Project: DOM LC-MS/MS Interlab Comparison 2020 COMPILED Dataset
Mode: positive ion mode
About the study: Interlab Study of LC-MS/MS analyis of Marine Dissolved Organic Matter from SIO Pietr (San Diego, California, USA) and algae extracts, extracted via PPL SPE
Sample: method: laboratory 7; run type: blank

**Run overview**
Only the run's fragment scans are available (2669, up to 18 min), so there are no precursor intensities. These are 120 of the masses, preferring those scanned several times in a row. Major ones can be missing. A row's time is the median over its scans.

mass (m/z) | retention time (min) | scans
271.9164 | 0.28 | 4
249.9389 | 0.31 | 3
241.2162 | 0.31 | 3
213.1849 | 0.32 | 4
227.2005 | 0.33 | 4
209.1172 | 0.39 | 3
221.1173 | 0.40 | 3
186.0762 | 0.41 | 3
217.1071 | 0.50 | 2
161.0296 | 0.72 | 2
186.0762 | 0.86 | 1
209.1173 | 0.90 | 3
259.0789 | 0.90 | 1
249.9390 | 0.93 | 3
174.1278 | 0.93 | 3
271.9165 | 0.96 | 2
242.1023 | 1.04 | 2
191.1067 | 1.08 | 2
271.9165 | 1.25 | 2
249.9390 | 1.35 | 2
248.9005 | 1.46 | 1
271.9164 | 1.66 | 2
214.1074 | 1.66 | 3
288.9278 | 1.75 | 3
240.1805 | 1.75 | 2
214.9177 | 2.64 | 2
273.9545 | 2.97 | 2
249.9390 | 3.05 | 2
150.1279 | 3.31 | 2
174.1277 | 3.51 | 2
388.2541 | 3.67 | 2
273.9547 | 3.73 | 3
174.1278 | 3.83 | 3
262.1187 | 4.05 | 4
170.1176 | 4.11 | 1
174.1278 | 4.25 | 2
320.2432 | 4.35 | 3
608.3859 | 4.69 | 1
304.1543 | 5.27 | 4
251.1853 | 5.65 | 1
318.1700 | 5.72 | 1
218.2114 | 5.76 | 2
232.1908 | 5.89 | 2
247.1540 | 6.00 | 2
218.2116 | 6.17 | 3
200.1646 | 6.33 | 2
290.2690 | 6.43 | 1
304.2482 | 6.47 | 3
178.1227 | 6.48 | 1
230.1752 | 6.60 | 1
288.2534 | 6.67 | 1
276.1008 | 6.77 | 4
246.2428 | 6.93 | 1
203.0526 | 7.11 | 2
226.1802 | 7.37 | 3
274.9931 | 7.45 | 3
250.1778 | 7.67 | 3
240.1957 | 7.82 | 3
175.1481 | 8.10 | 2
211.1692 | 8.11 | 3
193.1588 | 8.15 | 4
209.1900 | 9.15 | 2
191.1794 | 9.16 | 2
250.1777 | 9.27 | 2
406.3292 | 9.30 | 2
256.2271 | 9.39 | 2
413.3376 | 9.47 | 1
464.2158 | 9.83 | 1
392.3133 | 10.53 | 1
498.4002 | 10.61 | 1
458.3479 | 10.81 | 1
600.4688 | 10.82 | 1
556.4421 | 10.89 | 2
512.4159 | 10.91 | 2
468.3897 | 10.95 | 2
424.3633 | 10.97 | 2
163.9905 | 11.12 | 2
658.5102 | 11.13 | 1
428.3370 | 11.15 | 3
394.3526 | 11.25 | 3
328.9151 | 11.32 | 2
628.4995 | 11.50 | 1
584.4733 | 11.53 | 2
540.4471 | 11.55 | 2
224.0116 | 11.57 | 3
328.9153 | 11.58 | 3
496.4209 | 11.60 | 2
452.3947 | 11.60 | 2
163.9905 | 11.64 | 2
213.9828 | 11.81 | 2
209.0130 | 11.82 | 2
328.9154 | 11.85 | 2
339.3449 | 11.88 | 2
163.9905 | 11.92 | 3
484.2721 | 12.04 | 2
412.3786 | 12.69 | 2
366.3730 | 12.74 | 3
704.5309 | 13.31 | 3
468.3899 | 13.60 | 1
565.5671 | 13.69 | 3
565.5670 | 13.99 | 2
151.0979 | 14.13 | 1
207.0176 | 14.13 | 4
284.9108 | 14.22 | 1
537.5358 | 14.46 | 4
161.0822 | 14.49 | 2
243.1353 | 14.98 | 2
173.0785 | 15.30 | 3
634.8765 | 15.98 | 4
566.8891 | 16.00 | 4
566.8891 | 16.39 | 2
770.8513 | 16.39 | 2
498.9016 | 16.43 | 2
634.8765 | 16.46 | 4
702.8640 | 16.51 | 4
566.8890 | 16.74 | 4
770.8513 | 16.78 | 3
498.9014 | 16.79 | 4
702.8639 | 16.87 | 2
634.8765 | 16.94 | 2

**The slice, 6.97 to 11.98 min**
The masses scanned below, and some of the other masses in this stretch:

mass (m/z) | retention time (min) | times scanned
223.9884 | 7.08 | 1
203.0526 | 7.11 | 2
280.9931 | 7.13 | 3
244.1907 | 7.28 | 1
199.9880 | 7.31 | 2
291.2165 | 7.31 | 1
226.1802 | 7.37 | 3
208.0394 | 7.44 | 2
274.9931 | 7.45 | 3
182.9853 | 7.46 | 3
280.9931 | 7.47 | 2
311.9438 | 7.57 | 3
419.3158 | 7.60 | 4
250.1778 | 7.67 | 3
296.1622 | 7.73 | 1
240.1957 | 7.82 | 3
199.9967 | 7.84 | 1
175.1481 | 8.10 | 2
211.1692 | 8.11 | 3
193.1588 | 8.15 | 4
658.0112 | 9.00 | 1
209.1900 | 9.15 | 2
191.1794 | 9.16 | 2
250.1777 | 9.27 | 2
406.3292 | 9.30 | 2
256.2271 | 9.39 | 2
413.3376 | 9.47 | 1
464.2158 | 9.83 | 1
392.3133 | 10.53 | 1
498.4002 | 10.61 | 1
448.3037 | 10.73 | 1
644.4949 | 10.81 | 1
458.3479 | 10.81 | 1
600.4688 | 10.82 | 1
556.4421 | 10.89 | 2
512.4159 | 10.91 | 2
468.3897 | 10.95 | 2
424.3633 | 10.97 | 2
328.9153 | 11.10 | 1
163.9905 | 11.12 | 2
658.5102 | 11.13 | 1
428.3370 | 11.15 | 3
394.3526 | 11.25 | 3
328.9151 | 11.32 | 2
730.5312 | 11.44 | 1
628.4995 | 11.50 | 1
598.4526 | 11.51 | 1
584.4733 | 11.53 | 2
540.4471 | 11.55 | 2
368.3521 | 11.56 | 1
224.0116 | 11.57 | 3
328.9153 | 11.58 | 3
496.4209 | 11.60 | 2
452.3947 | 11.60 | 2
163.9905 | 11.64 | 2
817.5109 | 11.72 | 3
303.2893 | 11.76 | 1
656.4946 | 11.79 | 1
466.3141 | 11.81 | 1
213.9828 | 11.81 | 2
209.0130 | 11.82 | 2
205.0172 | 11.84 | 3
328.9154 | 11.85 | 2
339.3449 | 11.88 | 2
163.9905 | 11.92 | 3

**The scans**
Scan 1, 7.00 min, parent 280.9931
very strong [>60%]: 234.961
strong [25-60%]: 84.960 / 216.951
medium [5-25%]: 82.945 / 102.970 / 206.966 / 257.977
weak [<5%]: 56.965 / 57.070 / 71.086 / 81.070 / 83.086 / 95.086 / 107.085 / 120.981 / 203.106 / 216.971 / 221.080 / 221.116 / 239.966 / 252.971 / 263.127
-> Reads as inorganic or metal-containing ion. (p = 0.80)

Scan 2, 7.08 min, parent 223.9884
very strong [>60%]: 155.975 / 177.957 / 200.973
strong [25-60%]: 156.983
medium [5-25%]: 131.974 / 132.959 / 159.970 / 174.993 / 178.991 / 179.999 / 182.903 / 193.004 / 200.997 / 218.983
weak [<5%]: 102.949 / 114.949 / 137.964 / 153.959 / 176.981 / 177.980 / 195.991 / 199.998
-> Reads as inorganic or metal-containing ion. (p = 0.80)

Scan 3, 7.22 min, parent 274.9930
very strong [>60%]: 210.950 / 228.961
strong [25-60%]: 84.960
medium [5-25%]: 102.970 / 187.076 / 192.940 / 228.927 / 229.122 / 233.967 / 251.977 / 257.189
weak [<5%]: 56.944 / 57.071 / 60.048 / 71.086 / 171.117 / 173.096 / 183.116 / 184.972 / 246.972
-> Reads as inorganic or metal-containing ion. (p = 0.80)

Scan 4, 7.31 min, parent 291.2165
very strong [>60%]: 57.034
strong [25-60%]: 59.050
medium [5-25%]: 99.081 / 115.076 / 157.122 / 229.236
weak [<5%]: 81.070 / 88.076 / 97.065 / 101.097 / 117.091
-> Likely formula C15H30O5 ([M+H]+, ion C15H31O5+). (p = 0.90).
Ranked candidates: C=CCOCC(C)OCC(C)OCC(C)OCC(C)O as [M+H]+ (0.34) | 2-[2-[2-(2-prop-2-enoxypropoxy)propoxy]propoxy]propan-1-ol, C=CCOC(C)COC(C)COC(C)COC(C)CO as [M+H]+ (0.12) | PPG (5), CC(O)COC(C)COC(C)COC(C)COC(C)CO as [M+H-H2O]+ (0.07) | none of these (0.47)
Peaks: 57.034 C3H5O+ | 59.050 C3H7O+ | 81.070 C6H9+ | 99.081 C6H11O+ (C9H20O4 lost) | 115.076 C6H11O2+ (C9H20O3 lost) | 117.091 C6H13O2+ (C9H18O3 lost) | 157.122 C9H17O2+ (C6H14O3 lost)

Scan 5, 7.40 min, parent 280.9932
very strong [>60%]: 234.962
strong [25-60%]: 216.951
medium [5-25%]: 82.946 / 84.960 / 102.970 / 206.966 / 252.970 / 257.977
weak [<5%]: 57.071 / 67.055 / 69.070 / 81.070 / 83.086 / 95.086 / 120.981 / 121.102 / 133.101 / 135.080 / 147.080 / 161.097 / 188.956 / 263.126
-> Reads as inorganic or metal-containing ion. (p = 0.80)

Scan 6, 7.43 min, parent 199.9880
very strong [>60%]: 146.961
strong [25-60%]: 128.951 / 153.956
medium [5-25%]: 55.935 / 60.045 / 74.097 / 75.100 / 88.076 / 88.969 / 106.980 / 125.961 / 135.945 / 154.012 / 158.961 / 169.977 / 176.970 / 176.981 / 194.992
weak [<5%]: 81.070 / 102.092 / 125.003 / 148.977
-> Reads as inorganic or metal-containing ion. (p = 0.80)

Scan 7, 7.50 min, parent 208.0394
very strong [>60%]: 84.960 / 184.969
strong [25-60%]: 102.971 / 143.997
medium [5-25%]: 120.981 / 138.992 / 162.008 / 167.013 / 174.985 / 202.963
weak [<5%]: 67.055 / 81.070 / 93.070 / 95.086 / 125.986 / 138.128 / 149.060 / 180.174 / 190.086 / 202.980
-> Reads as inorganic or metal-containing ion. (p = 0.80)

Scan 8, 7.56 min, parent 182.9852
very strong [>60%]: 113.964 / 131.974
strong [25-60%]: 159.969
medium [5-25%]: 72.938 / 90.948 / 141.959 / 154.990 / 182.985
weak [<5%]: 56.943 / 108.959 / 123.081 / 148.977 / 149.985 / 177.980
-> Reads as inorganic or metal-containing ion. (p = 0.80)

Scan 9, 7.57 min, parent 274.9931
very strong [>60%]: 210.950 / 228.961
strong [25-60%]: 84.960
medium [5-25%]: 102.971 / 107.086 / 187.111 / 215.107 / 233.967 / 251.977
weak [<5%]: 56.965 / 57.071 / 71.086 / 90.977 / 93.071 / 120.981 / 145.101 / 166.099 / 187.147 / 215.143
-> Reads as inorganic or metal-containing ion. (p = 0.80)

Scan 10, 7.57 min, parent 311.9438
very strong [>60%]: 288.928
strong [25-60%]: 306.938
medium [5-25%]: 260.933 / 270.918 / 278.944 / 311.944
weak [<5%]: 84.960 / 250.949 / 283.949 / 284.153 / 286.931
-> Reads as inorganic or metal-containing ion. (p = 0.80)

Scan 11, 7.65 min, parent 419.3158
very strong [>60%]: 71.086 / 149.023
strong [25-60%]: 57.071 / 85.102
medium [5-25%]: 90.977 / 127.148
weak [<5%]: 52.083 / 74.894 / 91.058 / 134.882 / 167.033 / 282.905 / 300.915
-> Likely formula C26H42O4 ([M+H]+, ion C26H43O4+). (p = 0.97).
Peaks: 57.071 C4H9+ | 71.086 C5H11+ | 85.102 C6H13+ | 127.148 C9H19+ | 149.023 C8H5O3+

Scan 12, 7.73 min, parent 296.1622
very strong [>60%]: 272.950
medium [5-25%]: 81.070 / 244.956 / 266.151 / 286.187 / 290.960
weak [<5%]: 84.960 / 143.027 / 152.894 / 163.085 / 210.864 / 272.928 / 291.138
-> Tentative composition C13H27ClNO4+. Another ion of the same compound would help confirm this. Some main peaks are unassigned, so the spectrum may be mixed.

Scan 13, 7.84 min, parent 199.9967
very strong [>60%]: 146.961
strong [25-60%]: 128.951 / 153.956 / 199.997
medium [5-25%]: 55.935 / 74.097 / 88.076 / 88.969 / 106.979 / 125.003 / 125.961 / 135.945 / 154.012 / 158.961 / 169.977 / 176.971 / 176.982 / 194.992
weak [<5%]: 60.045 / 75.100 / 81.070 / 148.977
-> Reads as iron adduct ion (FeC2H9N4O2Na+). (p = 0.95)

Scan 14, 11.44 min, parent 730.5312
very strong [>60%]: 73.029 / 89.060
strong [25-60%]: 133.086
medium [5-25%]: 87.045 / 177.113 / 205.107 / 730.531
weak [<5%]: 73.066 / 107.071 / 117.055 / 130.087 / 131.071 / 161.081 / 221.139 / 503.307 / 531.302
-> Likely formula C36H72O13 ([M+NH4]+, ion C36H76NO13+). (p = 0.83).
Peaks: 73.029 C3H5O2+ | 87.045 C4H7O2+ | 89.060 C4H9O2+ | 117.055 C5H9O3+ | 133.086 C6H13O3+ | 177.113 C8H17O4+ | 205.107 C9H17O5+ | 730.531 C36H76NO13+ (precursor)

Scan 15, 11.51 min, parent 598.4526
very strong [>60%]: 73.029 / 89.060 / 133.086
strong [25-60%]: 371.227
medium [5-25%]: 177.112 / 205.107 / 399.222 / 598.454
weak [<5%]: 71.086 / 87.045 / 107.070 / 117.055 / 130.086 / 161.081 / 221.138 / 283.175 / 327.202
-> Tentative composition C30H64NO10+. (p = 0.60).
Ranked candidates for C30H60O10 [M+NH4]+: CCCCCCCCCCCCCC(=O)OCCOCCOCCOCCOCCOCCOCCOCCO (0.16) | CCCCCCCCCCCCOCCOCCOCCOCCOCCOCCOCCOCCOC(C)=O (0.03) | none of these (0.81)
Peaks: 73.029 C3H5O2+ | 87.045 C4H7O2+ | 89.060 C4H9O2+ | 133.086 C6H13O3+ | 177.112 C8H17O4+ | 205.107 C9H17O5+ | 283.175 C12H27O7+ | 399.222 C17H35O10+ (C13H29N lost) | 598.454 C30H64NO10+ (precursor)

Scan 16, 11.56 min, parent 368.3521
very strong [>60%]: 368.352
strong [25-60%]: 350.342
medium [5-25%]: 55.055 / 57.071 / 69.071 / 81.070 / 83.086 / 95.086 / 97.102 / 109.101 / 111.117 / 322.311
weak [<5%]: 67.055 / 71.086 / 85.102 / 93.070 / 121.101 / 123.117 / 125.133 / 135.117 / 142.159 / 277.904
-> The ion is C23H46NO2+. (p = 0.99).
Peaks: 55.055 C4H7+ | 57.071 C4H9+ | 67.055 C5H7+ | 69.071 C5H9+ | 71.086 C5H11+ | 81.070 C6H9+ | 83.086 C6H11+ | 85.102 C6H13+ | 93.070 C7H9+ | 95.086 C7H11+ | 97.102 C7H13+ | 109.101 C8H13+ | 111.117 C8H15+ | 121.101 C9H13+ | 123.117 C9H15+ | 125.133 C9H17+ | 135.117 C10H15+ | 142.159 C9H20N+ | 322.311 C21H40NO+ (C2H6O lost) | 368.352 C23H46NO2+ (precursor)

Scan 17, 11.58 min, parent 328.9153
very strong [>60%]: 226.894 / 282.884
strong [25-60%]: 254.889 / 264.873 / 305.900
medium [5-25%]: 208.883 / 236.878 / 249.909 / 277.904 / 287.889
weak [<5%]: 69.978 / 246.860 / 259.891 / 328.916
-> Reads as inorganic or metal-containing ion. (p = 0.80)

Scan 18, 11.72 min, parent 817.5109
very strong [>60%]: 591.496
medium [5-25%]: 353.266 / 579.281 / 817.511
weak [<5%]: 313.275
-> A weak lead: SQDG 32:0, C41H78O12S, [M+Na]+. (p = 0.57).
Peaks: 353.266 C19H38NaO4+ | 579.281 C25H48NaO11S+ | 817.511 C41H78NaO12S+ (precursor)

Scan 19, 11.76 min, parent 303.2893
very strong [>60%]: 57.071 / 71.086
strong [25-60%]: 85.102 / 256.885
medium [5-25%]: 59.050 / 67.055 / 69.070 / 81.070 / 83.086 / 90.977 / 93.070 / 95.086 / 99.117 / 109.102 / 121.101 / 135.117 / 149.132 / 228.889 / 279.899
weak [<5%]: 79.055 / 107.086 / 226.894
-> Likely formula C18H38O3 ([M+H]+, ion C18H39O3+). (p = 0.90).
Peaks: 57.071 C4H9+ | 59.050 C3H7O+ | 67.055 C5H7+ | 69.070 C5H9+ | 71.086 C5H11+ | 79.055 C6H7+ | 81.070 C6H9+ | 83.086 C6H11+ | 85.102 C6H13+ | 93.070 C7H9+ | 95.086 C7H11+ | 99.117 C7H15+ | 107.086 C8H11+ | 109.102 C8H13+ | 121.101 C9H13+ | 135.117 C10H15+ | 149.132 C11H17+

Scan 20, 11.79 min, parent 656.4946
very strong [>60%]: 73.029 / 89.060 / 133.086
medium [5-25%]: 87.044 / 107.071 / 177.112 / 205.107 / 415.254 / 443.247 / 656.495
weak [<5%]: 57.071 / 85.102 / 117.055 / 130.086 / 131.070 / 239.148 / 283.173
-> Likely formula C33H66O11 ([M+NH4]+, ion C33H70NO11+). (p = 0.89).
Ranked candidates for C33H66O11 [M+NH4]+: CCCCCCCCCCCCCOCCOCCOCCOCCOCCOCCOCCOCCOCCC(=O)OC (0.05) | CCCCCCCCCCCCCOCCOCCOCCOCCOCCOCCOCCOCCOCCOC(C)=O (0.05) | CCCCCCCCCCOCCOCCOCCOCCOCCOCCOCCOCCOCCC(=O)OC(C)(C)C (0.03) | none of these (0.87)
Peaks: 73.029 C3H5O2+ | 87.044 C4H7O2+ | 89.060 C4H9O2+ | 107.071 C4H11O3+ | 117.055 C5H9O3+ | 133.086 C6H13O3+ | 177.112 C8H17O4+ | 415.254 C18H39O10+ | 656.495 C33H70NO11+ (precursor)

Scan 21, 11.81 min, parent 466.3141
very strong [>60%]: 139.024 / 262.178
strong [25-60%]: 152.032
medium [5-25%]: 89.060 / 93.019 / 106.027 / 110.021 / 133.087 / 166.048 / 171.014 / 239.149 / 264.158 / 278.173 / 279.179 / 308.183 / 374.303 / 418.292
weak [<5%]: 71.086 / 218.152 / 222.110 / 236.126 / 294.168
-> Tentative composition C24H45NNaO6+. (p = 0.63).
Peaks: 71.086 C5H11+ | 93.019 C2H5O4+ | 106.027 C4H5NNaO+ | 110.021 C3H5NNaO2+ | 139.024 C3H7O6+ | 152.032 C5H7NNaO3+ | 166.048 C6H9NNaO3+ | 218.152 C12H21NNaO+ | 239.149 C10H23O6+ | 262.178 C14H25NNaO2+ | 264.158 C13H23NNaO3+ | 278.173 C14H25NNaO3+ (C10H20O3 lost) | 308.183 C15H27NNaO4+ (C9H18O2 lost) | 374.303 C22H41NNaO2+ (C2H4O4 lost)

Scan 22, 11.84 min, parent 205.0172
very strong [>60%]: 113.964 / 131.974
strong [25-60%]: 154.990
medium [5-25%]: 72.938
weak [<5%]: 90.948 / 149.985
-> Reads as inorganic or metal-containing ion. (p = 0.80)

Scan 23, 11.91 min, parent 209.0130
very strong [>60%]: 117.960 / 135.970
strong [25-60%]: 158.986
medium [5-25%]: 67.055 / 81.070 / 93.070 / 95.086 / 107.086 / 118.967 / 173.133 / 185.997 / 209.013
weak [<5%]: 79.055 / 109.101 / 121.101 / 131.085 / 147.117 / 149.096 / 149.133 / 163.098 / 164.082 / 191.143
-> Reads as inorganic or metal-containing ion. This scan alone may not settle the call. (p = 0.78)

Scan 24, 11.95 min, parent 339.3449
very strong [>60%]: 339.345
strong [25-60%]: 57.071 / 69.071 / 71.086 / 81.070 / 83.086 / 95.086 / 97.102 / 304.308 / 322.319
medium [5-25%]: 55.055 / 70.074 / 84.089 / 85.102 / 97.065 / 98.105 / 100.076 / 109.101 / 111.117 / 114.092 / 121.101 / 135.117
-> Probably FA 22:1 amide, C22H43NO, as [M+H]+. What was isolated is the M+1 isotope of that ion. (p = 0.87)

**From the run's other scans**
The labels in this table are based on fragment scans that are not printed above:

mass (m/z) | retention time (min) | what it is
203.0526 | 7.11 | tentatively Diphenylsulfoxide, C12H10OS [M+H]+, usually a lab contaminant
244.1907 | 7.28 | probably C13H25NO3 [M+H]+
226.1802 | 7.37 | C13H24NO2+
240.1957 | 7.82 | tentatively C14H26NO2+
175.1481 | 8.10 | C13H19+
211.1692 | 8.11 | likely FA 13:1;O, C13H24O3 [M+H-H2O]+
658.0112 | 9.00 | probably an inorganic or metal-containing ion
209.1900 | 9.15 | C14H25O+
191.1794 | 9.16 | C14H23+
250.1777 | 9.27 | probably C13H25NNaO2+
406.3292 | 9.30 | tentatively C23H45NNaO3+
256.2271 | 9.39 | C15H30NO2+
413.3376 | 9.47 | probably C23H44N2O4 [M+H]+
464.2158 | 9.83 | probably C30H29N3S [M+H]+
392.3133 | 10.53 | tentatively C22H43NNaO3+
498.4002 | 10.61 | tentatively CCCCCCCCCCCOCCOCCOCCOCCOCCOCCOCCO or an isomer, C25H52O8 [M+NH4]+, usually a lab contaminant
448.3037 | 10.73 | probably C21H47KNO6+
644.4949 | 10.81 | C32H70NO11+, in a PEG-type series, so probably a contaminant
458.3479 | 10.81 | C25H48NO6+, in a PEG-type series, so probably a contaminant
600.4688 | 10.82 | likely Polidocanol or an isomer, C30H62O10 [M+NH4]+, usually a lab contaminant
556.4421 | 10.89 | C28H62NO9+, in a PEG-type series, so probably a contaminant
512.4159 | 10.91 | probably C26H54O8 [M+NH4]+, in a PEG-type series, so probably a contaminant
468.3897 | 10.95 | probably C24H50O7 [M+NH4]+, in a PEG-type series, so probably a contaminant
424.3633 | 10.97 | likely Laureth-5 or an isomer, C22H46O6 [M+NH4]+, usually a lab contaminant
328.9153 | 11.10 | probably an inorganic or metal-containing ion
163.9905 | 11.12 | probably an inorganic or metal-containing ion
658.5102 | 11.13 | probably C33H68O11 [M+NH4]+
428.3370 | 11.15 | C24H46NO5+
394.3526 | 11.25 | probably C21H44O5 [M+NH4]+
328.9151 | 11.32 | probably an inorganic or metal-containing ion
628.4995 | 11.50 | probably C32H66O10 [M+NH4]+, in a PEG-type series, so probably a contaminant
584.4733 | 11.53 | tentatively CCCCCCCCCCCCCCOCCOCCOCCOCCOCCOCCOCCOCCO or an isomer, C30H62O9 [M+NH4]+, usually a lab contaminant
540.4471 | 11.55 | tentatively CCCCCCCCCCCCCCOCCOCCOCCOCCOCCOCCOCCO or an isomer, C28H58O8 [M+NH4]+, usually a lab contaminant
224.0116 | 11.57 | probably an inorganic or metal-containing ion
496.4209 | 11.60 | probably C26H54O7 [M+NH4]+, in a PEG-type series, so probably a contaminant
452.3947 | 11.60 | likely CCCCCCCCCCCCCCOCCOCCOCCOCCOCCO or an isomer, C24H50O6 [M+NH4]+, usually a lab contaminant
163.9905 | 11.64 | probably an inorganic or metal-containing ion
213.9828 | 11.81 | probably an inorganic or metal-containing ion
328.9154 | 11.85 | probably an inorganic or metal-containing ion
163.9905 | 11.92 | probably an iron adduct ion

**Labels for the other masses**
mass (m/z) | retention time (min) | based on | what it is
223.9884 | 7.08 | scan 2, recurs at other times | probably an inorganic or metal-containing ion (perhaps background, or a peak's tail)
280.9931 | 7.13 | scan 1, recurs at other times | probably an inorganic or metal-containing ion (perhaps background, or a peak's tail)
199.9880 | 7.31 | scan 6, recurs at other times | probably an inorganic or metal-containing ion (perhaps background, or a peak's tail)
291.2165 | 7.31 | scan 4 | probably C15H30O5 [M+H]+
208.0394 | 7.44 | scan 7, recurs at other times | probably an inorganic or metal-containing ion (perhaps background, or a peak's tail)
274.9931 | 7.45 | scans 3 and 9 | probably an inorganic or metal-containing ion
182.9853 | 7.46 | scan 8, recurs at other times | probably an inorganic or metal-containing ion (perhaps background, or a peak's tail)
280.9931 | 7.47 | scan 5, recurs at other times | probably an inorganic or metal-containing ion (perhaps background, or a peak's tail)
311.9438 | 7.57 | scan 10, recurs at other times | probably an inorganic or metal-containing ion (perhaps background, or a peak's tail)
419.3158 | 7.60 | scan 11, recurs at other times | probably C26H42O4 [M+H]+ (perhaps background, or a peak's tail)
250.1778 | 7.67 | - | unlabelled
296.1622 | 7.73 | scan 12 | tentatively C13H27ClNO4+ (the spectrum may be mixed)
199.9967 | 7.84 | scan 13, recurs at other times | probably an iron adduct ion (perhaps background, or a peak's tail)
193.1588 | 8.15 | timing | probably [M+H-2H2O]+ of the molecule that gives 211.1692 (likely FA 13:1;O)
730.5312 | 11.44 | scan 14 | probably C36H72O13 [M+NH4]+
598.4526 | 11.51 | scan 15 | tentatively C30H64NO10+
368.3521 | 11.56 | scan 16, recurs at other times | C23H46NO2+ (perhaps background, or a peak's tail)
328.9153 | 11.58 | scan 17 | probably an inorganic or metal-containing ion
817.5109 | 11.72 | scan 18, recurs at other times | tentatively SQDG 32:0, C41H78O12S [M+Na]+ (perhaps background, or a peak's tail)
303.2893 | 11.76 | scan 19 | probably C18H38O3 [M+H]+
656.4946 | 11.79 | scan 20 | probably C33H66O11 [M+NH4]+
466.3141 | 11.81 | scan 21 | tentatively C24H45NNaO6+
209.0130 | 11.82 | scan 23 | probably an inorganic or metal-containing ion
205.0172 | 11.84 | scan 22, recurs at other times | probably an inorganic or metal-containing ion (perhaps background, or a peak's tail)
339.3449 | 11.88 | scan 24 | perhaps an isotope peak of C22H44NO+

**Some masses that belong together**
- At 8.11 min, 2 masses probably come from one molecule, likely FA 13:1;O (C13H24O3): 211.1692 [M+H-H2O]+ and 193.1588 [M+H-2H2O]+.